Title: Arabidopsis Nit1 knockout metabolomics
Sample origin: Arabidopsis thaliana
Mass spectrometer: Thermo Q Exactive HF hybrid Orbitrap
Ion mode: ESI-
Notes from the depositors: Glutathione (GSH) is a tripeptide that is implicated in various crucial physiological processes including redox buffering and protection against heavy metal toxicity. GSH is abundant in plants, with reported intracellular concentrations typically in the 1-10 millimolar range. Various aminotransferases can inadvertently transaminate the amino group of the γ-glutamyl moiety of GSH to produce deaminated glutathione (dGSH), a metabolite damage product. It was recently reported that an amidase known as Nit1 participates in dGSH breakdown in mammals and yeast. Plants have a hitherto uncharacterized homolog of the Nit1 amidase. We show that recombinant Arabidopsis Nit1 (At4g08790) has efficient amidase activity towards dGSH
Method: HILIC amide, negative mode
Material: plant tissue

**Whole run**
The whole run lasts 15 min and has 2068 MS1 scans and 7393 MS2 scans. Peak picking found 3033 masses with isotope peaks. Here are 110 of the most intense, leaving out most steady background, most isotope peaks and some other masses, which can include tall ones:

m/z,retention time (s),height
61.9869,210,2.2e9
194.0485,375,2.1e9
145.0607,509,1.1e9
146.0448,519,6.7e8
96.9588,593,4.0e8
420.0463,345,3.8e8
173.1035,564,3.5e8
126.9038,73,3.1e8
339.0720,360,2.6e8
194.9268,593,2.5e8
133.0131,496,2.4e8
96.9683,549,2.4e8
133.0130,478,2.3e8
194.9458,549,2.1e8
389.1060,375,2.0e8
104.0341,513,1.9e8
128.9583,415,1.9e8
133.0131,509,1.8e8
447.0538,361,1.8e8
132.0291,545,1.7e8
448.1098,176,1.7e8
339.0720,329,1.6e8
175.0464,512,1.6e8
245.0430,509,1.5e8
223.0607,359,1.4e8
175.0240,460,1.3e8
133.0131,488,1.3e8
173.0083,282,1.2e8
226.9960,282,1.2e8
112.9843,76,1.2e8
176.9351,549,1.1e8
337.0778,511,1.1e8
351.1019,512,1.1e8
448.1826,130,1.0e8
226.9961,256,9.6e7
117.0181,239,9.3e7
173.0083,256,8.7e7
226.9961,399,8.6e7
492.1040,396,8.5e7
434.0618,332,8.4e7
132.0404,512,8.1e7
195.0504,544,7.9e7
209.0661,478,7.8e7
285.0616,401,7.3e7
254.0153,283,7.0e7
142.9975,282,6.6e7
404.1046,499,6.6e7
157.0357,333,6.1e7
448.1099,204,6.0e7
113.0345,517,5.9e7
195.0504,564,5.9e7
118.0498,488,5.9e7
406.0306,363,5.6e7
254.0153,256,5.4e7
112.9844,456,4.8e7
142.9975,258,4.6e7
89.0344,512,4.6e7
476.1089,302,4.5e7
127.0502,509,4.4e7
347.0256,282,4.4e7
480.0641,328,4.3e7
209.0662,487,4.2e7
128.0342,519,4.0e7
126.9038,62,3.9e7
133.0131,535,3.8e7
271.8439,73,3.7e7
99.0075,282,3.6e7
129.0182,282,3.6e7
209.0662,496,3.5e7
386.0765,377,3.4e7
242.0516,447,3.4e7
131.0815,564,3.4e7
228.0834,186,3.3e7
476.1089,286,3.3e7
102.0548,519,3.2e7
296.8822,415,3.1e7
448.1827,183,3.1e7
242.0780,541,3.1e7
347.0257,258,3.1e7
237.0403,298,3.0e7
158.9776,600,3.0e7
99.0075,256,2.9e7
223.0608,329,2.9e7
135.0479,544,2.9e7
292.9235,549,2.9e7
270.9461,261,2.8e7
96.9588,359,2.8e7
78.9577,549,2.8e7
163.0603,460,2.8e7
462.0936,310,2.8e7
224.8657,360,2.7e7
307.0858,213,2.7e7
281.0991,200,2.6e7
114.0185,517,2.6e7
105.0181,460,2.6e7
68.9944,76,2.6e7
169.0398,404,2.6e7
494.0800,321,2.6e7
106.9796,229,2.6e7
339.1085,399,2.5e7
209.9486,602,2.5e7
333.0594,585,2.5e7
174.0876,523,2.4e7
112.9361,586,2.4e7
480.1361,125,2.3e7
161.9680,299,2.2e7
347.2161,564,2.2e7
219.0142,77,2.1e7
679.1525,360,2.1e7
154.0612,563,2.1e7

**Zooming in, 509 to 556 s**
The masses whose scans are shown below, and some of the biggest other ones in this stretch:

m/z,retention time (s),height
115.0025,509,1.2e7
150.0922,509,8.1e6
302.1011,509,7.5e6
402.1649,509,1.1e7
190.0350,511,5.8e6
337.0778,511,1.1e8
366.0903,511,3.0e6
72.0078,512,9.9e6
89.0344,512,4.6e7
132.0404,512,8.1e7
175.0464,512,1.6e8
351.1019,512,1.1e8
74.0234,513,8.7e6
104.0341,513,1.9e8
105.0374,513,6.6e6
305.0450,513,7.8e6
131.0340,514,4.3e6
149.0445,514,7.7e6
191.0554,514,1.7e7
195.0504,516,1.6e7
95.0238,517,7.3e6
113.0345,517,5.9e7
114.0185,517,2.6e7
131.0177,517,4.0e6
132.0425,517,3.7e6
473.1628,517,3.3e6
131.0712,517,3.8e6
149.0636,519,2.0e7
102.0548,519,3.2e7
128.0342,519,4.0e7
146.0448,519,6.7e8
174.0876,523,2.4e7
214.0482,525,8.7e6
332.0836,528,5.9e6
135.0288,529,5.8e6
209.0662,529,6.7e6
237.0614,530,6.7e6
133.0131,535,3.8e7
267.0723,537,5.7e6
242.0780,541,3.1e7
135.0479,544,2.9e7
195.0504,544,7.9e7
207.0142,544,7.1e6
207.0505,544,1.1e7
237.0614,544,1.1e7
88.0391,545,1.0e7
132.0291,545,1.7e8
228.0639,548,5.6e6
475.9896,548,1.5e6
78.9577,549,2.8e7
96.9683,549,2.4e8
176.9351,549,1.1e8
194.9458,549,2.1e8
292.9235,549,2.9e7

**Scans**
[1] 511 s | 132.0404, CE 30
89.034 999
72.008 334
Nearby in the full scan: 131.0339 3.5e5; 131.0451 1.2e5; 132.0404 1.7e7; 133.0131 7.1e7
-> Ion C3H6N3O3-, likely [M-H]- of C3H7N3O3; structure open. A better scan would help confirm this. (p = 0.78).
Peak assignments: 72.008 = C2H2NO2- (CH4N2O lost) | 89.034 = C2H5N2O2- (HNCO lost)
Possible structures for C3H7N3O3 [M-H]- (probability): 2-ureidoglycine, NC(=O)NC(N)C(=O)O 12% | 2-(carbamoylamino)-2-hydroxyacetamide, NC(=O)NC(O)C(N)=O 6% | 2-(2-carbamoylhydrazinyl)acetic acid, NC(=O)NNCC(=O)O 4% | N-(Carboxyaminomethyl)urea, NC(=O)NCNC(=O)O 3% | other 75%

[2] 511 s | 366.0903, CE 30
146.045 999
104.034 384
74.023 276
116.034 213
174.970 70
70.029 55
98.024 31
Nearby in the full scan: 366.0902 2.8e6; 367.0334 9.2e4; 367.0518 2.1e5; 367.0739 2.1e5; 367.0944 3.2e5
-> Small ions: 116.034 C4H6NO3-, 104.034 C3H6NO3-, 74.023 C2H4NO2-, 70.029 C3H4NO-. Possible markers: 74.023 (glycinate).

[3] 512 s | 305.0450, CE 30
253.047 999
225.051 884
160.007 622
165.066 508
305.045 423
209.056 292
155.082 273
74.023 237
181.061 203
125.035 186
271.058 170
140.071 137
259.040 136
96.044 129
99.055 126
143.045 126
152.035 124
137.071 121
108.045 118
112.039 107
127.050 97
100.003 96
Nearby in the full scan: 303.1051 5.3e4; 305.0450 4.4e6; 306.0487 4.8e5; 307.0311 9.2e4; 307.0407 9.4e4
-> Best ion formula, uncertain: C10H13N2O7S-. (p = 0.81).
Peak assignments: 74.023 = C2H4NO2- | 96.044 = C5H6NO- | 99.055 = C4H7N2O- | 100.003 = C3H2NO3- | 108.045 = C6H6NO- (C4H7NO6S lost) | 112.039 = C5H6NO2- (C5H7NO5S lost) | 125.035 = C5H5N2O2- (C5H8O5S lost) | 127.050 = C5H7N2O2- (C5H6O5S lost) | 137.071 = C7H9N2O- (C3H4O6S lost) | 140.071 = C7H10NO2- (C3H3NO5S lost) | 143.045 = C5H7N2O3- (C5H6O4S lost) | 152.035 = C7H6NO3- (C3H7NO4S lost) | 155.082 = C7H11N2O2- (C3H2O5S lost) | 160.007 = C5H6NO3S- (C5H7NO4 lost) | 165.066 = C8H9N2O2- (C2H4O5S lost) | 181.061 = C8H9N2O3- (C2H4O4S lost) | 209.056 = C9H9N2O4- (CH4O3S lost) | 305.045 = C10H13N2O7S- (precursor)

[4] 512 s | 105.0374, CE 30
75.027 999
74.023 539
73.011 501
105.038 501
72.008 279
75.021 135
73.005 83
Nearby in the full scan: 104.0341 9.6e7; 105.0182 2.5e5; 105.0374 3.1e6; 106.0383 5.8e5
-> Mass differences fit CH2O to 75.027, CH4O to 73.011.

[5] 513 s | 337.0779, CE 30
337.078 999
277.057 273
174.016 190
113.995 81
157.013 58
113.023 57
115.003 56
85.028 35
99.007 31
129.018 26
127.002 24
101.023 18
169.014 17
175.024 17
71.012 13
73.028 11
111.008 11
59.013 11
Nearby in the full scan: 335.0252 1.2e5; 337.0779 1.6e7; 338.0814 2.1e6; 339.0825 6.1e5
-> Mass differences fit C6H12O6 to 157.013. Small ions: 127.002 C5H3O4-, 115.003 C4H3O4-, 113.023 C5H5O3-, 101.023 C4H5O3-, 99.007 C4H3O3-, 85.028 C4H5O2-. Possible markers: 113.023 (hexuronic acid or hexose fragment). Ranked ion formulas (unconfirmed): C13H13N4O7-, score 0.22.

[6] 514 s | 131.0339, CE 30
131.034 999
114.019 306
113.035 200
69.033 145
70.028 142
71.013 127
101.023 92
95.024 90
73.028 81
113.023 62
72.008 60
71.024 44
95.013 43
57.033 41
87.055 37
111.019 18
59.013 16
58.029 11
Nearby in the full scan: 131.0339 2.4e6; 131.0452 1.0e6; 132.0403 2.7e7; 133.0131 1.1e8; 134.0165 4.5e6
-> Best ion formula, uncertain: C5H7O4-.

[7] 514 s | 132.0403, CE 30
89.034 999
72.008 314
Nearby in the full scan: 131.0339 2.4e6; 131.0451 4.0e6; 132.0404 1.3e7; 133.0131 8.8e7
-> Ion C3H6N3O3-, likely [M-H]- of C3H7N3O3; structure open. A better scan would help confirm this. (p = 0.77).
Peak assignments: 72.008 = C2H2NO2- (CH4N2O lost) | 89.034 = C2H5N2O2- (HNCO lost)
Possible structures for C3H7N3O3 [M-H]- (probability): 2-ureidoglycine, NC(=O)NC(N)C(=O)O 12% | 2-(carbamoylamino)-2-hydroxyacetamide, NC(=O)NC(O)C(N)=O 6% | 2-(2-carbamoylhydrazinyl)acetic acid, NC(=O)NNCC(=O)O 4% | N-(Carboxyaminomethyl)urea, NC(=O)NCNC(=O)O 3% | other 75%

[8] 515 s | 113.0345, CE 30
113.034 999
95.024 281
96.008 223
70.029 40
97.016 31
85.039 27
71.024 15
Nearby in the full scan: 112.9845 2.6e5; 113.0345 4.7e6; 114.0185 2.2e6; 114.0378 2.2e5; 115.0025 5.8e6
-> Ion C4H5N2O2-, likely [M-H]- of C4H6N2O2; structure open. (p = 0.88).
Peak assignments: 70.029 = C3H4NO- (HNCO lost) | 71.024 = C2H3N2O- (C2H2O lost) | 85.039 = C3H5N2O- (CO lost) | 95.024 = C4H3N2O- (H2O lost) | 96.008 = C4H2NO2- (NH3 lost) | 97.016 = C4H3NO2-• | 113.034 = C4H5N2O2- (precursor)
Possible structures for C4H6N2O2 [M-H]- (probability): 3-amino-5-hydroxy-3,4-dihydropyrrol-2-one, NC1CC(O)=NC1=O 14% | 1,6-dihydropyrimidine-2,6-diol, OC1=NC=CC(O)N1 5% | 2,5-Diketopiperazine, OC1=NCC(O)=NC1 4% | other 77%

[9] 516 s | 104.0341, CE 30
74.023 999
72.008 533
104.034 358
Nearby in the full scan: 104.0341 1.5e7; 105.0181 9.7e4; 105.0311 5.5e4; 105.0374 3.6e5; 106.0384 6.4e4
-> Ion C3H6NO3-, likely [M-H]- of C3H7NO3; structure open. (p = 0.90).
Peak assignments: 72.008 = C2H2NO2- (CH4O lost) | 74.023 = C2H4NO2- (CH2O lost) | 104.034 = C3H6NO3- (precursor)
Possible structures for C3H7NO3 [M-H]- (probability): SERINE, NC(CO)C(=O)O 16% | 2,3-dihydroxypropanamide, NC(=O)C(O)CO 3% | other 81%

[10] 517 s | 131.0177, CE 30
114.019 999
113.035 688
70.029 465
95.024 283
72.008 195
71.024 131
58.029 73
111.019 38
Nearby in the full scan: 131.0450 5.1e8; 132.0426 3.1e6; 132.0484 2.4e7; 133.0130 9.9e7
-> Not annotated. The spectrum may be mixed.

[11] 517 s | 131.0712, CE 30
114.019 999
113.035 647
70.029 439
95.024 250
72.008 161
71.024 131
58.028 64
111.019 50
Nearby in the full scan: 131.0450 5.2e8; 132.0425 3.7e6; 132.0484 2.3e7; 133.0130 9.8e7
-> Best ion formula, uncertain: C6H11O3-. Some main peaks are unassigned, so the spectrum may be mixed. The spectrum may be mixed.

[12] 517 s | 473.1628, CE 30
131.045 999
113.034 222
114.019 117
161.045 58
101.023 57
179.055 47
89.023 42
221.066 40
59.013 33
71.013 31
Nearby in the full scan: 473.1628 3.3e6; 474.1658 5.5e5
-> Small ions: 114.019 C4H4NO3-, 101.023 C4H5O3-.

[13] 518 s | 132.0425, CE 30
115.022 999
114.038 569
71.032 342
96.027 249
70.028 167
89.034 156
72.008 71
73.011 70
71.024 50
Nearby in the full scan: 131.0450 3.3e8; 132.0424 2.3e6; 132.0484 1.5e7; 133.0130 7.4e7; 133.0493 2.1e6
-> Ion C3H6N3O3-, likely [M-H]- of C3H7N3O3; structure open. Some main peaks are unassigned, so the spectrum may be mixed. The spectrum may be mixed.

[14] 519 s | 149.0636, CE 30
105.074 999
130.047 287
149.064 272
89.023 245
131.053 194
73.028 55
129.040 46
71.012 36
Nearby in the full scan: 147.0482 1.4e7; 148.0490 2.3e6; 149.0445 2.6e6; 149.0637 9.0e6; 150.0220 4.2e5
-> Mass differences fit H2O to 131.053, CO2 to 105.074. Ranked ion formulas (unconfirmed): C6H13O2S-, score 0.73. If right, neutral C6H14O2S, [M-H]-. Under C6H13O2S-: assigned ions: 131.053 C6H11OS-, 105.074 C5H13S-, 73.028 C3H5O2-.

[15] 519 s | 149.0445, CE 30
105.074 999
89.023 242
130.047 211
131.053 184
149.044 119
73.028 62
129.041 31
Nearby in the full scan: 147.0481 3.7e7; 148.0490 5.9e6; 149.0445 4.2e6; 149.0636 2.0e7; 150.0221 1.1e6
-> Best ion formula, uncertain: C5H9O5-. A better scan would help confirm this. Some main peaks are unassigned, so the spectrum may be mixed. The spectrum may be mixed.

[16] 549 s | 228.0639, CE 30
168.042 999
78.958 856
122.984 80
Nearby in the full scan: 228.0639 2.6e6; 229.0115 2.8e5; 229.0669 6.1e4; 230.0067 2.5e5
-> Likely Phosphocholine, C[N+](C)(C)CCOP(=O)([O-])O (C5H14NO4P, [M+HCOO]-). (p = 0.88).
Peak assignments: 78.958 = O3P- metaphosphate | 122.984 = C2H4O4P- (C4H11NO2 lost) | 168.042 = C4H11NO4P- (*[N+](C)(C)CCOP(=O)([O-])O)
Possible structures (probability): Phosphocholine, C[N+](C)(C)CCOP(=O)([O-])O as [M+HCOO]- 88% | Demanyl phosphate, CN(C)CCOP(=O)(O)O as [M+CH3COO]- 3% | other 9%

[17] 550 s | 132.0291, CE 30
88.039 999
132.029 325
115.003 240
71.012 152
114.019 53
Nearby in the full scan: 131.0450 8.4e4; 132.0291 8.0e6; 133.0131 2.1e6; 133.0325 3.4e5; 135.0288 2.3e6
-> [M-H]- of C4H7NO4; best candidate, uncertain: Aspartic acid, NC(CC(=O)O)C(=O)O. (p = 0.55). Likely class: Carboxylic acids and derivatives.
Peak assignments: 71.012 = C3H3O2- (CH3NO2 lost) | 88.039 = C3H6NO2- (CO2 lost) | 114.019 = C4H4NO3- (H2O lost) | 115.003 = C4H3O4- (NH3 lost) | 132.029 = C4H6NO4- (precursor)
Possible structures for C4H7NO4 [M-H]- (probability): Aspartic acid, NC(CC(=O)O)C(=O)O 55% | other 45%

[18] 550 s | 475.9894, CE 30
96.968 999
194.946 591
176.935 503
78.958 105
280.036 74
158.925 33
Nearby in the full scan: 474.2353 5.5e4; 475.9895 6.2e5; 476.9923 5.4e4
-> Likely inorganic or metal-containing ion. (p = 0.80)

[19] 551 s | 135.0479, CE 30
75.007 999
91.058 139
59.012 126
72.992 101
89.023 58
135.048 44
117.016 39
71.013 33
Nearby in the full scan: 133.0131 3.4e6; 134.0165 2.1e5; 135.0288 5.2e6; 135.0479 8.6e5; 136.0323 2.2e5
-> Small ions: 59.012 C2H3O2-. The spectrum may be mixed.

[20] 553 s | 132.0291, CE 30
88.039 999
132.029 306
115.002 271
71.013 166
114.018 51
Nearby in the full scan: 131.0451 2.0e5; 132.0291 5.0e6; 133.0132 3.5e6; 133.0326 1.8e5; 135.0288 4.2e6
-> [M-H]- of C4H7NO4; best candidate, uncertain: Aspartic acid, NC(CC(=O)O)C(=O)O. (p = 0.55). Likely class: Carboxylic acids and derivatives.
Peak assignments: 71.013 = C3H3O2- (CH3NO2 lost) | 88.039 = C3H6NO2- (CO2 lost) | 114.018 = C4H4NO3- (H2O lost) | 115.002 = C4H3O4- (NH3 lost) | 132.029 = C4H6NO4- (precursor)
Possible structures for C4H7NO4 [M-H]- (probability): Aspartic acid, NC(CC(=O)O)C(=O)O 55% | other 45%

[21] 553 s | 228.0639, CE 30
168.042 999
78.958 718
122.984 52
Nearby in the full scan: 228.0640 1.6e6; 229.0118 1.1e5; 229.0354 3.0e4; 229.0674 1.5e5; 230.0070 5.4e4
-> Likely Phosphocholine, C[N+](C)(C)CCOP(=O)([O-])O (C5H14NO4P, [M+HCOO]-). (p = 0.88).
Peak assignments: 78.958 = O3P- metaphosphate | 122.984 = C2H4O4P- (C4H11NO2 lost) | 168.042 = C4H11NO4P- (*[N+](C)(C)CCOP(=O)([O-])O)
Possible structures (probability): Phosphocholine, C[N+](C)(C)CCOP(=O)([O-])O as [M+HCOO]- 88% | Demanyl phosphate, CN(C)CCOP(=O)(O)O as [M+CH3COO]- 3% | other 9%

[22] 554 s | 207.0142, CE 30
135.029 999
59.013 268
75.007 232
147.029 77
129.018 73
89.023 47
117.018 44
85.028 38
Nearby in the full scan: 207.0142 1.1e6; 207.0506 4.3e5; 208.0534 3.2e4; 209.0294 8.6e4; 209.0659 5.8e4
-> Ion C6H7O8-, likely [M-H]- of C6H8O8; structure open. (p = 0.85).
Peak assignments: 59.013 = C2H3O2- (C4H4O6 lost) | 75.007 = C2H3O3- (C4H4O5 lost) | 89.023 = C3H5O3- (C3H2O5 lost) | 117.018 = C4H5O4- (C2H2O4 lost) | 129.018 = C5H5O4- (CH2O4 lost) | 135.029 = C4H7O5- (C2O3 lost)
Possible structures for C6H8O8 [M-H]- (probability): 3,4-dihydroxy-2-oxalooxybutanoic acid, O=C(O)C(=O)OC(C(=O)O)C(O)CO 29% | other 71%

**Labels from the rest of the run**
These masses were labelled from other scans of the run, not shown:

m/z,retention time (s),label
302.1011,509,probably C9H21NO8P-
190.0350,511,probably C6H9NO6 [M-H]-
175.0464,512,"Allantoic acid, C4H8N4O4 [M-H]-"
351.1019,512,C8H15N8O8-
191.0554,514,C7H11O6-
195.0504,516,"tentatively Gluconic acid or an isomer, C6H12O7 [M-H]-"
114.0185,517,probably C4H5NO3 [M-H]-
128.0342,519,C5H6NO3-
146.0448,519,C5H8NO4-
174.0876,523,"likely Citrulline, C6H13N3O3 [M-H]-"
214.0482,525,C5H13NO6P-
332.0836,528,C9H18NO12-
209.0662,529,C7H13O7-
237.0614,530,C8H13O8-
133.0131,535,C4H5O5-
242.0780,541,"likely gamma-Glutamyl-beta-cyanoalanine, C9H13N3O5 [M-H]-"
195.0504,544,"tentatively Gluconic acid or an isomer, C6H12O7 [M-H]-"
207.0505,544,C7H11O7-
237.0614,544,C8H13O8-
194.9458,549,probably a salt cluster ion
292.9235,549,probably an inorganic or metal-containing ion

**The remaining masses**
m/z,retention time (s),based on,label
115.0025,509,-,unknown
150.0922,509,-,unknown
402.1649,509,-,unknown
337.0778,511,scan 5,unknown
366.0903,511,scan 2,unknown
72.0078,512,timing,probably an in-source fragment of the molecule that gives 104.0341 (C3H7NO3)
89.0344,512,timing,probably an in-source fragment of the molecule that gives 132.0404 (C3H7N3O3)
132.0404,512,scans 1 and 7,probably C3H7N3O3 [M-H]-
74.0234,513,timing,probably an in-source fragment of the molecule that gives 104.0341 (C3H7NO3)
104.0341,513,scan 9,probably C3H7NO3 [M-H]-
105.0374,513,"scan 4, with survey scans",probably an isotope peak of 104.0341
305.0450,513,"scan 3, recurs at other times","tentatively C10H13N2O7S- (perhaps background, or a peak's tail)"
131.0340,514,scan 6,tentatively C5H7O4-
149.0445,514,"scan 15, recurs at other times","tentatively C5H9O5- (the spectrum may be mixed) (perhaps background, or a peak's tail)"
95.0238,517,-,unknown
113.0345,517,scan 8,probably C4H6N2O2 [M-H]-
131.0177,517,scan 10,unknown
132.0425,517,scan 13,probably C3H7N3O3 [M-H]- (the spectrum may be mixed)
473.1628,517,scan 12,unknown
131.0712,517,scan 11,tentatively C6H11O3- (the spectrum may be mixed)
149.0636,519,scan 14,unknown
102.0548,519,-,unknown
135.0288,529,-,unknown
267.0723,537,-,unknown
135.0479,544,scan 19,unknown
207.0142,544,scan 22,probably C6H8O8 [M-H]-
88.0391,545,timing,probably an in-source fragment of the molecule that gives 132.0291 (tentatively Aspartic acid)
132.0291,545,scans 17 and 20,"tentatively Aspartic acid, C4H7NO4 [M-H]-"
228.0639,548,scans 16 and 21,"likely Phosphocholine, C5H14NO4P [M+HCOO]-"
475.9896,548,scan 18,probably an inorganic or metal-containing ion
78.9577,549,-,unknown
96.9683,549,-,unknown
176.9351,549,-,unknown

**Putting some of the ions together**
- At 512 s, 2 masses probably come from one molecule, C3H7N3O3: 132.0404 [M-H]- and 89.0344 fragment.
- At 513 s, 3 masses probably come from one molecule, C3H7NO3: 104.0341 [M-H]-, 72.0078 fragment and 74.0234 fragment.
- At 545 s, 2 masses probably come from one molecule, tentatively Aspartic acid (C4H7NO4): 132.0291 [M-H]- and 88.0391 fragment.